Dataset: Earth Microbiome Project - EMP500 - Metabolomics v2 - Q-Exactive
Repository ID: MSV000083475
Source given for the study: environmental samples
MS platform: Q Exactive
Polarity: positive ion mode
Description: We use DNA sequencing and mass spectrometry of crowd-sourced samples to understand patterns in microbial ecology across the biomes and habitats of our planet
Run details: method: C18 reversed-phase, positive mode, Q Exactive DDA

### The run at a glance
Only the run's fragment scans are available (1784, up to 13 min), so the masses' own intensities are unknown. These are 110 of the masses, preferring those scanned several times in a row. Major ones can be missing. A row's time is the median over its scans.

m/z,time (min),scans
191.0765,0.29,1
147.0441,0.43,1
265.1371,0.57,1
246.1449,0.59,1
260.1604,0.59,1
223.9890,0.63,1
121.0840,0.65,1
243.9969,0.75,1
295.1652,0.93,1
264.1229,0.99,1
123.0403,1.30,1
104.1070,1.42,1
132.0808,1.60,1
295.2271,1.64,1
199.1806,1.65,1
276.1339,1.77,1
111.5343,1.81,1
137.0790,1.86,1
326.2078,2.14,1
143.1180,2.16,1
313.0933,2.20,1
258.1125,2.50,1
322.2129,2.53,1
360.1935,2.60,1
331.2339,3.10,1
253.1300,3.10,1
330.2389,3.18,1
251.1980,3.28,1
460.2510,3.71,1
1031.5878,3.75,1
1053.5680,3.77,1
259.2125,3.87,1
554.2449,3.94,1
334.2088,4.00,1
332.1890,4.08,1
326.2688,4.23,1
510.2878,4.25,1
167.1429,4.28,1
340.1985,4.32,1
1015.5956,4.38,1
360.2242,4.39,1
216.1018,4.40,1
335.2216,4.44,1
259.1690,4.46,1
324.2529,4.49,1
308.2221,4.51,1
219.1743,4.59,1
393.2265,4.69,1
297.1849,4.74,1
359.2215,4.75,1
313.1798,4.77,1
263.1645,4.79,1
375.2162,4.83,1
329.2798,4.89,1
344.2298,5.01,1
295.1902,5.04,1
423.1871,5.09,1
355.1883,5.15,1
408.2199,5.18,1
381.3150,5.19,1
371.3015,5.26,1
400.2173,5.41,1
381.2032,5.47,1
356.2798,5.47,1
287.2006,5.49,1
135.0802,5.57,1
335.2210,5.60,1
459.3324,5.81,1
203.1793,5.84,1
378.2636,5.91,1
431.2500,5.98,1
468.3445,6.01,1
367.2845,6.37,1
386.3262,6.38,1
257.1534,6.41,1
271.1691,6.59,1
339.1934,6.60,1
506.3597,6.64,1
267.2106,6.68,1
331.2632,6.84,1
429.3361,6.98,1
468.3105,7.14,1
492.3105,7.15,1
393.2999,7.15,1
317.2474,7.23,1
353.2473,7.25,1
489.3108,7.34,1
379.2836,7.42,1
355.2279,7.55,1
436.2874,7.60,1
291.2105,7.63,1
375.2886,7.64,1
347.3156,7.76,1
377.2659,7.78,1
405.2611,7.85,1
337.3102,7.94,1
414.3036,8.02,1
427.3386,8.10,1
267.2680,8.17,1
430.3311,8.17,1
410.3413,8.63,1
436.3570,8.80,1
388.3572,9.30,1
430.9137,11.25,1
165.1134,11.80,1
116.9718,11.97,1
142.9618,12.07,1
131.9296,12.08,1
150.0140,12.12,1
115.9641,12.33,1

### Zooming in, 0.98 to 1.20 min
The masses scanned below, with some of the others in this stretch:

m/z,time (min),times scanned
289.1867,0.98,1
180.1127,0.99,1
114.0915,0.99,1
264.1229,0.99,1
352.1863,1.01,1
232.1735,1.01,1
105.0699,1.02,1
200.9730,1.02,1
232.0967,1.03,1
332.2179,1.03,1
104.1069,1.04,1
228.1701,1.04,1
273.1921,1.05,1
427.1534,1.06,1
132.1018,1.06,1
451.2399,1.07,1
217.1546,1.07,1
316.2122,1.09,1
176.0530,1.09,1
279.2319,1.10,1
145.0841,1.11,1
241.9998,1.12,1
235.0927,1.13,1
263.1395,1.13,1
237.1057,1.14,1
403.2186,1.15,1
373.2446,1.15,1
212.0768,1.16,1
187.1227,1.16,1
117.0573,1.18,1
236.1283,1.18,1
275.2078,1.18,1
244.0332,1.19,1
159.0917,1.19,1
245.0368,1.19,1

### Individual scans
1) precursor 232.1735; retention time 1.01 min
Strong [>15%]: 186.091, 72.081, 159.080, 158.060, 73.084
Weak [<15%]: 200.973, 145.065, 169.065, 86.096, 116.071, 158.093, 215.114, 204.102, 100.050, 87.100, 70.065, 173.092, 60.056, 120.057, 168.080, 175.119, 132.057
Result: Ion formula C11H23N2O3+; adduct and structure open. What was isolated is the M+1 isotope of that ion.

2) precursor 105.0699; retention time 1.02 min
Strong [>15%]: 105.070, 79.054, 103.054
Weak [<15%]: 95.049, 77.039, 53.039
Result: Ion formula C8H9+; adduct and structure open.

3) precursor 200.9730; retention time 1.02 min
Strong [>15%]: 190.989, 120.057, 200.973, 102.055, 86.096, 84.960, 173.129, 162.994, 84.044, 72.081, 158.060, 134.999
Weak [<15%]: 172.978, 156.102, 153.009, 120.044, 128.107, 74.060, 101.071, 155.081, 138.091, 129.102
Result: Likely calcium adduct ion: CaC8H3NO3+. A better scan would help confirm this. Estimated probability 0.91.

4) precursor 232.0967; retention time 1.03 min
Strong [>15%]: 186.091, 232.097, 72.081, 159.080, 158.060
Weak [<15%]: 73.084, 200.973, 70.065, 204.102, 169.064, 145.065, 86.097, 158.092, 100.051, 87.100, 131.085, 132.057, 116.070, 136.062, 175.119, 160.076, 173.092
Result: Ion formula C13H14NO3+; adduct and structure open. Estimated probability 0.99.
Peak formulas, by exact mass:
70.065 = C4H8N+ (C9H6O3 lost)
145.065 = C10H9O+ (C3H5NO2 lost)
158.060 = C10H8NO+ (C3H6O2 lost)
159.080 = C11H11O+ (C2H3NO2 lost)
169.064 = C12H9O+ (CH5NO2 lost)
186.091 = C12H12NO+ (CH2O2 lost)
204.102 = C12H14NO2+ (CO lost)
232.097 = precursor

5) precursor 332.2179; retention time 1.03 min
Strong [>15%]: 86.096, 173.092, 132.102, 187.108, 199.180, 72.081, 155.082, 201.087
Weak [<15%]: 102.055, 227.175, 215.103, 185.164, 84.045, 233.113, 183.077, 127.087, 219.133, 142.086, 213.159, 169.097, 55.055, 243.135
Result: [M+H]+ of C15H29N3O5; a weak lead is Leu-Ile-Ser, CCC(C)C(NC(=O)C(N)CC(C)C)C(=O)NC(CO)C(=O)O or something close to it. Estimated probability 0.50.
Peak formulas, by exact mass:
72.081 = C4H10N+
84.045 = C4H6NO+
86.096 = C5H12N+
102.055 = C4H8NO2+
132.102 = C6H14NO2+
155.082 = C7H11N2O2+ (C8H19NO3 lost)
173.092 = C7H13N2O3+ (C8H17NO2 lost)
185.164 = C10H21N2O+ (C5H9NO4 lost)
187.108 = C8H15N2O3+ (C7H15NO2 lost)
199.180 = C11H23N2O+ (C4H7NO4 lost)
201.087 = C8H13N2O4+ (C7H17NO lost)
215.103 = C9H15N2O4+ (C6H15NO lost)
227.175 = C12H23N2O2+ (C3H7NO3 lost)
233.113 = C9H17N2O5+ (C6H13N lost)

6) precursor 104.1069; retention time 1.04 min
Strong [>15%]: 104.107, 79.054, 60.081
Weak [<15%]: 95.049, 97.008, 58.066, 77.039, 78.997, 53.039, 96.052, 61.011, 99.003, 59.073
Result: Ion formula C5H14NO+; adduct and structure open.

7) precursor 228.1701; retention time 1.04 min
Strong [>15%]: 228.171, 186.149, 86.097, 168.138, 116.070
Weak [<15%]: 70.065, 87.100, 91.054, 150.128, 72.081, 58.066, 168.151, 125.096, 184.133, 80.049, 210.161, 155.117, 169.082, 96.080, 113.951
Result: Ion formula probably C11H22N3O2+. Estimated probability 0.73.
Peak formulas, by exact mass:
58.066 = C3H8N+ (C8H14N2O2 lost)
70.065 = C4H8N+ (C7H14N2O2 lost)
72.081 = C4H10N+ (C7H12N2O2 lost)
86.097 = C5H12N+ (C6H10N2O2 lost)
91.054 = C7H7+
116.070 = C5H10NO2+ (C6H12N2 lost)
125.096 = C8H13O+ (C3H9N3O lost)
150.128 = C10H16N+ (CH6N2O2 lost)
168.138 = C10H18NO+ (CH4N2O lost)
186.149 = C10H20NO2+ (CH2N2 lost)
228.171 = precursor

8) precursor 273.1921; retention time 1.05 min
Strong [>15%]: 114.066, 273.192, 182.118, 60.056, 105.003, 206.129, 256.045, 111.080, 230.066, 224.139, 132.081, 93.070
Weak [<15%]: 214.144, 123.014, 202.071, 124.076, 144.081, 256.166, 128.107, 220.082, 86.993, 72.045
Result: Ion formula probably C12H25N4O3+. Estimated probability 0.76.
Peak formulas, by exact mass:
72.045 = C3H6NO+
93.070 = C7H9+ (C5H16N4O3 lost)
111.080 = C7H11O+ (C5H14N4O2 lost)
114.066 = C4H8N3O+ (C8H17NO2 lost)
124.076 = C7H10NO+ (C5H15N3O2 lost)
128.107 = C7H14NO+ (C5H11N3O2 lost)
132.081 = C9H10N+
144.081 = C10H10N+
182.118 = C10H16NO2+ (C2H9N3O lost)
206.129 = C11H16N3O+
214.144 = C11H20NO3+ (CH5N3 lost)
224.139 = C11H18N3O2+
256.166 = C12H22N3O3+ (NH3 lost)
273.192 = precursor

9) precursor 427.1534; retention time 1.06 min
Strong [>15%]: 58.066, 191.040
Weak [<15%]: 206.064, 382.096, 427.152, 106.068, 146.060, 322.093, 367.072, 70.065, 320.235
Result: Ion formula probably C19H27N2O7S+. Estimated probability 0.53.
Peak formulas, by exact mass:
58.066 = C3H8N+
106.068 = C4H12NS+
191.040 = C10H9NOS+•
206.064 = C11H12NOS+
382.096 = C17H20NO7S+ (C2H7N lost)
427.152 = precursor

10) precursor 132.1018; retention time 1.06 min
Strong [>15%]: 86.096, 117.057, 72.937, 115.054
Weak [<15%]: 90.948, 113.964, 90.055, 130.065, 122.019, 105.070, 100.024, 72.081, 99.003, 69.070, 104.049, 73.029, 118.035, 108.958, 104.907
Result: C6H14NO2+; most likely C6H13NO2 as [M+H]+. No structure assigned.

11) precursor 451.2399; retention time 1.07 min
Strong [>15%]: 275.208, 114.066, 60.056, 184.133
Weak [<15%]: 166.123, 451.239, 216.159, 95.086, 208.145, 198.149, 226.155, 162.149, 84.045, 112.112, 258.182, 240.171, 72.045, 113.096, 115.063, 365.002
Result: Mass differences fit C6H8O6 to 275.208. Low-mass fragments fit 166.123 C10H16NO+, 114.066 C4H8N3O+, 95.086 C7H11+. Tentative formulas, best first: C18H35N4O9+, score 0.42.

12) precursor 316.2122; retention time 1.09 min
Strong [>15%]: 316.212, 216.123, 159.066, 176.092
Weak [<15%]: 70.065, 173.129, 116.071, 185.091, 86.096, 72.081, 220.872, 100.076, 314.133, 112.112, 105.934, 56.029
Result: [M+H]+ of C16H29NO5; best candidate, uncertain: COC(=O)CCC(=O)OCCN1C(C)(C)CC(O)CC1(C)C. Estimated probability 0.55.
Candidates for C16H29NO5 [M+H]+, with the chance of each:
COC(=O)CCC(=O)OCCN1C(C)(C)CC(O)CC1(C)C (55%)
C=C(CC(=O)OC)OOCCN1C(C)(C)CC(O)CC1(C)C (4%)
none of these (41%)
Peak formulas, by exact mass:
70.065 = C4H8N+
72.081 = C4H10N+
86.096 = C5H12N+
100.076 = C5H10NO+
112.112 = C7H14N+
116.071 = C5H10NO2+
159.066 = C7H11O4+ (C9H19NO lost)
176.092 = C7H14NO4+ (C9H16O lost)
216.123 = C10H18NO4+ (C6H12O lost)
316.212 = precursor

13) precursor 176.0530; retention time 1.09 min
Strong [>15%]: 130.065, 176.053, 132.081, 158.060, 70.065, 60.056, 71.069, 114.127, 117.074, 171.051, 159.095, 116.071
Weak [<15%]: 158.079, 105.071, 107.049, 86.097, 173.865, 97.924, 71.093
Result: Low-mass fragments fit 130.065 C9H8N+.

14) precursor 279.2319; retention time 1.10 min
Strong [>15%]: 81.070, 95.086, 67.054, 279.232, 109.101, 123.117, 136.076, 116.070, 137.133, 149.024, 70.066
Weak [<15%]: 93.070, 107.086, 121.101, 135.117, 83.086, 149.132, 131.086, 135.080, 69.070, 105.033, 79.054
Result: Low-mass fragments fit 149.132 C11H17+, 137.133 C10H17+, 135.117 C10H15+, 135.080 C9H11O+, 123.117 C9H15+, 121.101 C9H13+, 109.101 C8H13+, 107.086 C8H11+, 95.086 C7H11+, 93.070 C7H9+, 83.086 C6H11+, 81.070 C6H9+, 79.054 C6H7+, 70.066 C4H8N+, 69.070 C5H9+, 67.054 C5H7+.

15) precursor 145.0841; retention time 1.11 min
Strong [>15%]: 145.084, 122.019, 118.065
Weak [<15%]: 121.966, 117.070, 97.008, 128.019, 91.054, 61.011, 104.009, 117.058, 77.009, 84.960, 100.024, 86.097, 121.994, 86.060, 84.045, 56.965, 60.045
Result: Ion formula probably C10H10N+. What was isolated is the M+1 isotope of that ion.

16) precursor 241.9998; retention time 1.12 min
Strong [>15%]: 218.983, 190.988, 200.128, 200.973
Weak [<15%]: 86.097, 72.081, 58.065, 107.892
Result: Likely inorganic or metal-containing ion. Estimated probability 0.80.

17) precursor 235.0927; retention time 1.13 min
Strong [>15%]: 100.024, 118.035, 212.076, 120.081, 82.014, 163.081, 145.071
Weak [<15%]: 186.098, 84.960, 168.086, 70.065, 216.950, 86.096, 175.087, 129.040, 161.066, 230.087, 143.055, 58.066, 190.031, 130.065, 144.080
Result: Low-mass fragments fit 70.065 C4H8N+.

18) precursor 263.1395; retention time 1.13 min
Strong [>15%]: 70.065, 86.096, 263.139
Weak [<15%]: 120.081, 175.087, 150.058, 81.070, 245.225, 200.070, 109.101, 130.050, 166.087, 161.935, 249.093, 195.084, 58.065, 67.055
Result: [M+H]+ of C14H18N2O3; a weak lead is Prolylyphenylalanine, O=C(O)C(Cc1ccccc1)NC(=O)C1CCCN1 or something close to it. Estimated probability 0.51.
Peak formulas, by exact mass:
70.065 = C4H8N+ (C10H11NO3 lost)
86.096 = C5H12N+ (C9H7NO3 lost)
120.081 = C8H10N+ (C6H9NO3 lost)
263.139 = precursor

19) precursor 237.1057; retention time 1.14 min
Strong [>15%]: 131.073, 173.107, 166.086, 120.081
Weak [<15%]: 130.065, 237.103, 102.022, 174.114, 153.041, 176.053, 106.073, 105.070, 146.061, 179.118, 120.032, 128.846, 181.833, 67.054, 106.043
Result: Best formula C12H16N2OS as [M+H]+; not identified further.
Peak formulas, by exact mass:
120.081 = C8H10N+ (C4H7NOS lost)
130.065 = C9H8N+ (C3H9NOS lost)
131.073 = C9H9N+•
173.107 = C11H13N2+ (CH4OS lost)
176.053 = C10H10NS+ (C2H7NO lost)
237.103 = precursor

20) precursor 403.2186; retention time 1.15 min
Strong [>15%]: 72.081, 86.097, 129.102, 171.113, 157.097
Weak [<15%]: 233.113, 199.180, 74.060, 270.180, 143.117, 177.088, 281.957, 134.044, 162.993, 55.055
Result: C17H31N4O7+; most likely C17H30N4O7 as [M+H]+. No structure assigned. Estimated probability 0.95.
Candidates for C17H30N4O7 [M+H]+, with the chance of each:
CC(C)CC(NC(=O)CN)C(=O)NC(C(=O)NC(CC(=O)O)C(=O)O)C(C)C (in silico) (7%)
CCC(C)C(NC(=O)CN)C(=O)NC(C(=O)NC(CC(=O)O)C(=O)O)C(C)C (in silico) (4%)
none of these (89%)
Peak formulas, by exact mass:
55.055 = C4H7+
72.081 = C4H10N+
74.060 = C3H8NO+
86.097 = C5H12N+
129.102 = C6H13N2O+
143.117 = C7H15N2O+
157.097 = C7H13N2O2+
171.113 = C8H15N2O2+
177.088 = C6H13N2O4+
199.180 = C11H23N2O+
233.113 = C9H17N2O5+ (C8H14N2O2 lost)
270.180 = C13H24N3O3+ (C4H7NO4 lost)

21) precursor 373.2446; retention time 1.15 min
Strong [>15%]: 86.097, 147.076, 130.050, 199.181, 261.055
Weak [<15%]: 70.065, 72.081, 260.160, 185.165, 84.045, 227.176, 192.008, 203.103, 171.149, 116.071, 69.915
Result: [M+H]+ of C17H32N4O5; a weak lead is Ile-Ile-Gln, CCC(C)C(N)C(=O)NC(C(=O)NC(CCC(N)=O)C(=O)O)C(C)CC or something close to it. Estimated probability 0.52.
Candidates for C17H32N4O5 [M+H]+, with the chance of each:
Ile-Ile-Gln, CCC(C)C(N)C(=O)NC(C(=O)NC(CCC(N)=O)C(=O)O)C(C)CC (11%)
Ile-Leu-Gln, CCC(C)C(N)C(=O)NC(CC(C)C)C(=O)NC(CCC(N)=O)C(=O)O (4%)
Leu-Leu-Gln, CC(C)CC(N)C(=O)NC(CC(C)C)C(=O)NC(CCC(N)=O)C(=O)O (3%)
none of these (82%)
Peak formulas, by exact mass:
70.065 = C4H8N+
72.081 = C4H10N+
84.045 = C4H6NO+
86.097 = C5H12N+
116.071 = C5H10NO2+
130.050 = C5H8NO3+
147.076 = C5H11N2O3+
171.149 = C9H19N2O+
185.165 = C10H21N2O+ (C7H12N2O4 lost)
199.181 = C11H23N2O+ (C6H10N2O4 lost)
203.103 = C8H15N2O4+ (C9H18N2O lost)
260.160 = C11H22N3O4+ (C6H11NO lost)

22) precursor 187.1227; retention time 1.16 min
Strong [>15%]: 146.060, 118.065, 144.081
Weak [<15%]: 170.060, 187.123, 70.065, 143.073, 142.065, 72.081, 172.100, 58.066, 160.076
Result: Ion formula C12H15N2+; adduct and structure open. Some main peaks are unassigned, so the spectrum may be mixed.

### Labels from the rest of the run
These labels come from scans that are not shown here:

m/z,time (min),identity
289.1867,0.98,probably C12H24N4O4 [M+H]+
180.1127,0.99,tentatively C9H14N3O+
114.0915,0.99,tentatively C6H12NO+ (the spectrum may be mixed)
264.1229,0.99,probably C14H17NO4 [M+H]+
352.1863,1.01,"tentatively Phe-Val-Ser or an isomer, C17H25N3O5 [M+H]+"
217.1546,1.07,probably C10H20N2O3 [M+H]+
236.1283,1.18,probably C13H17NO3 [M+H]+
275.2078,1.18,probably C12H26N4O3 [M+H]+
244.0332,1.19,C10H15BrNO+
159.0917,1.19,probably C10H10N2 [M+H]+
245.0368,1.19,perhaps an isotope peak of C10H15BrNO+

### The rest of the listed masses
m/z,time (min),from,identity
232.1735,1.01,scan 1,perhaps an isotope peak of C11H23N2O3+
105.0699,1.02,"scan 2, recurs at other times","probably C8H9+ (perhaps background, or a peak's tail)"
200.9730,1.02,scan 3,probably a calcium adduct ion
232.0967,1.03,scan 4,C13H14NO3+
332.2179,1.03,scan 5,"tentatively Leu-Ile-Ser or an isomer, C15H29N3O5 [M+H]+"
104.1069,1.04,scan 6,probably C5H14NO+
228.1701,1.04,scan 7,tentatively C11H22N3O2+
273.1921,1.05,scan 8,tentatively C12H25N4O3+
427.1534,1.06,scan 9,tentatively C19H27N2O7S+
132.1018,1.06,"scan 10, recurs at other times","probably C6H13NO2 [M+H]+ (perhaps background, or a peak's tail)"
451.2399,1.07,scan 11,unknown
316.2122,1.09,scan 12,"tentatively COC(=O)CCC(=O)OCCN1C(C)(C)CC(O)CC1(C)C, C16H29NO5 [M+H]+, usually a lab contaminant"
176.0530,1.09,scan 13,unknown
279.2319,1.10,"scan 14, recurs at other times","unknown (perhaps background, or a peak's tail)"
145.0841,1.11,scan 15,perhaps an isotope peak of C10H10N+
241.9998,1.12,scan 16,probably an inorganic or metal-containing ion
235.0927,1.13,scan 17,unknown
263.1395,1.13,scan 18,"tentatively Prolylyphenylalanine or an isomer, C14H18N2O3 [M+H]+"
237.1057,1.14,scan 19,probably C12H16N2OS [M+H]+
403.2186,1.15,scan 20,probably C17H30N4O7 [M+H]+
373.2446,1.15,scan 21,"tentatively Ile-Ile-Gln or an isomer, C17H32N4O5 [M+H]+"
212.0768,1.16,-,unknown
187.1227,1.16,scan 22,probably C12H15N2+ (the spectrum may be mixed)
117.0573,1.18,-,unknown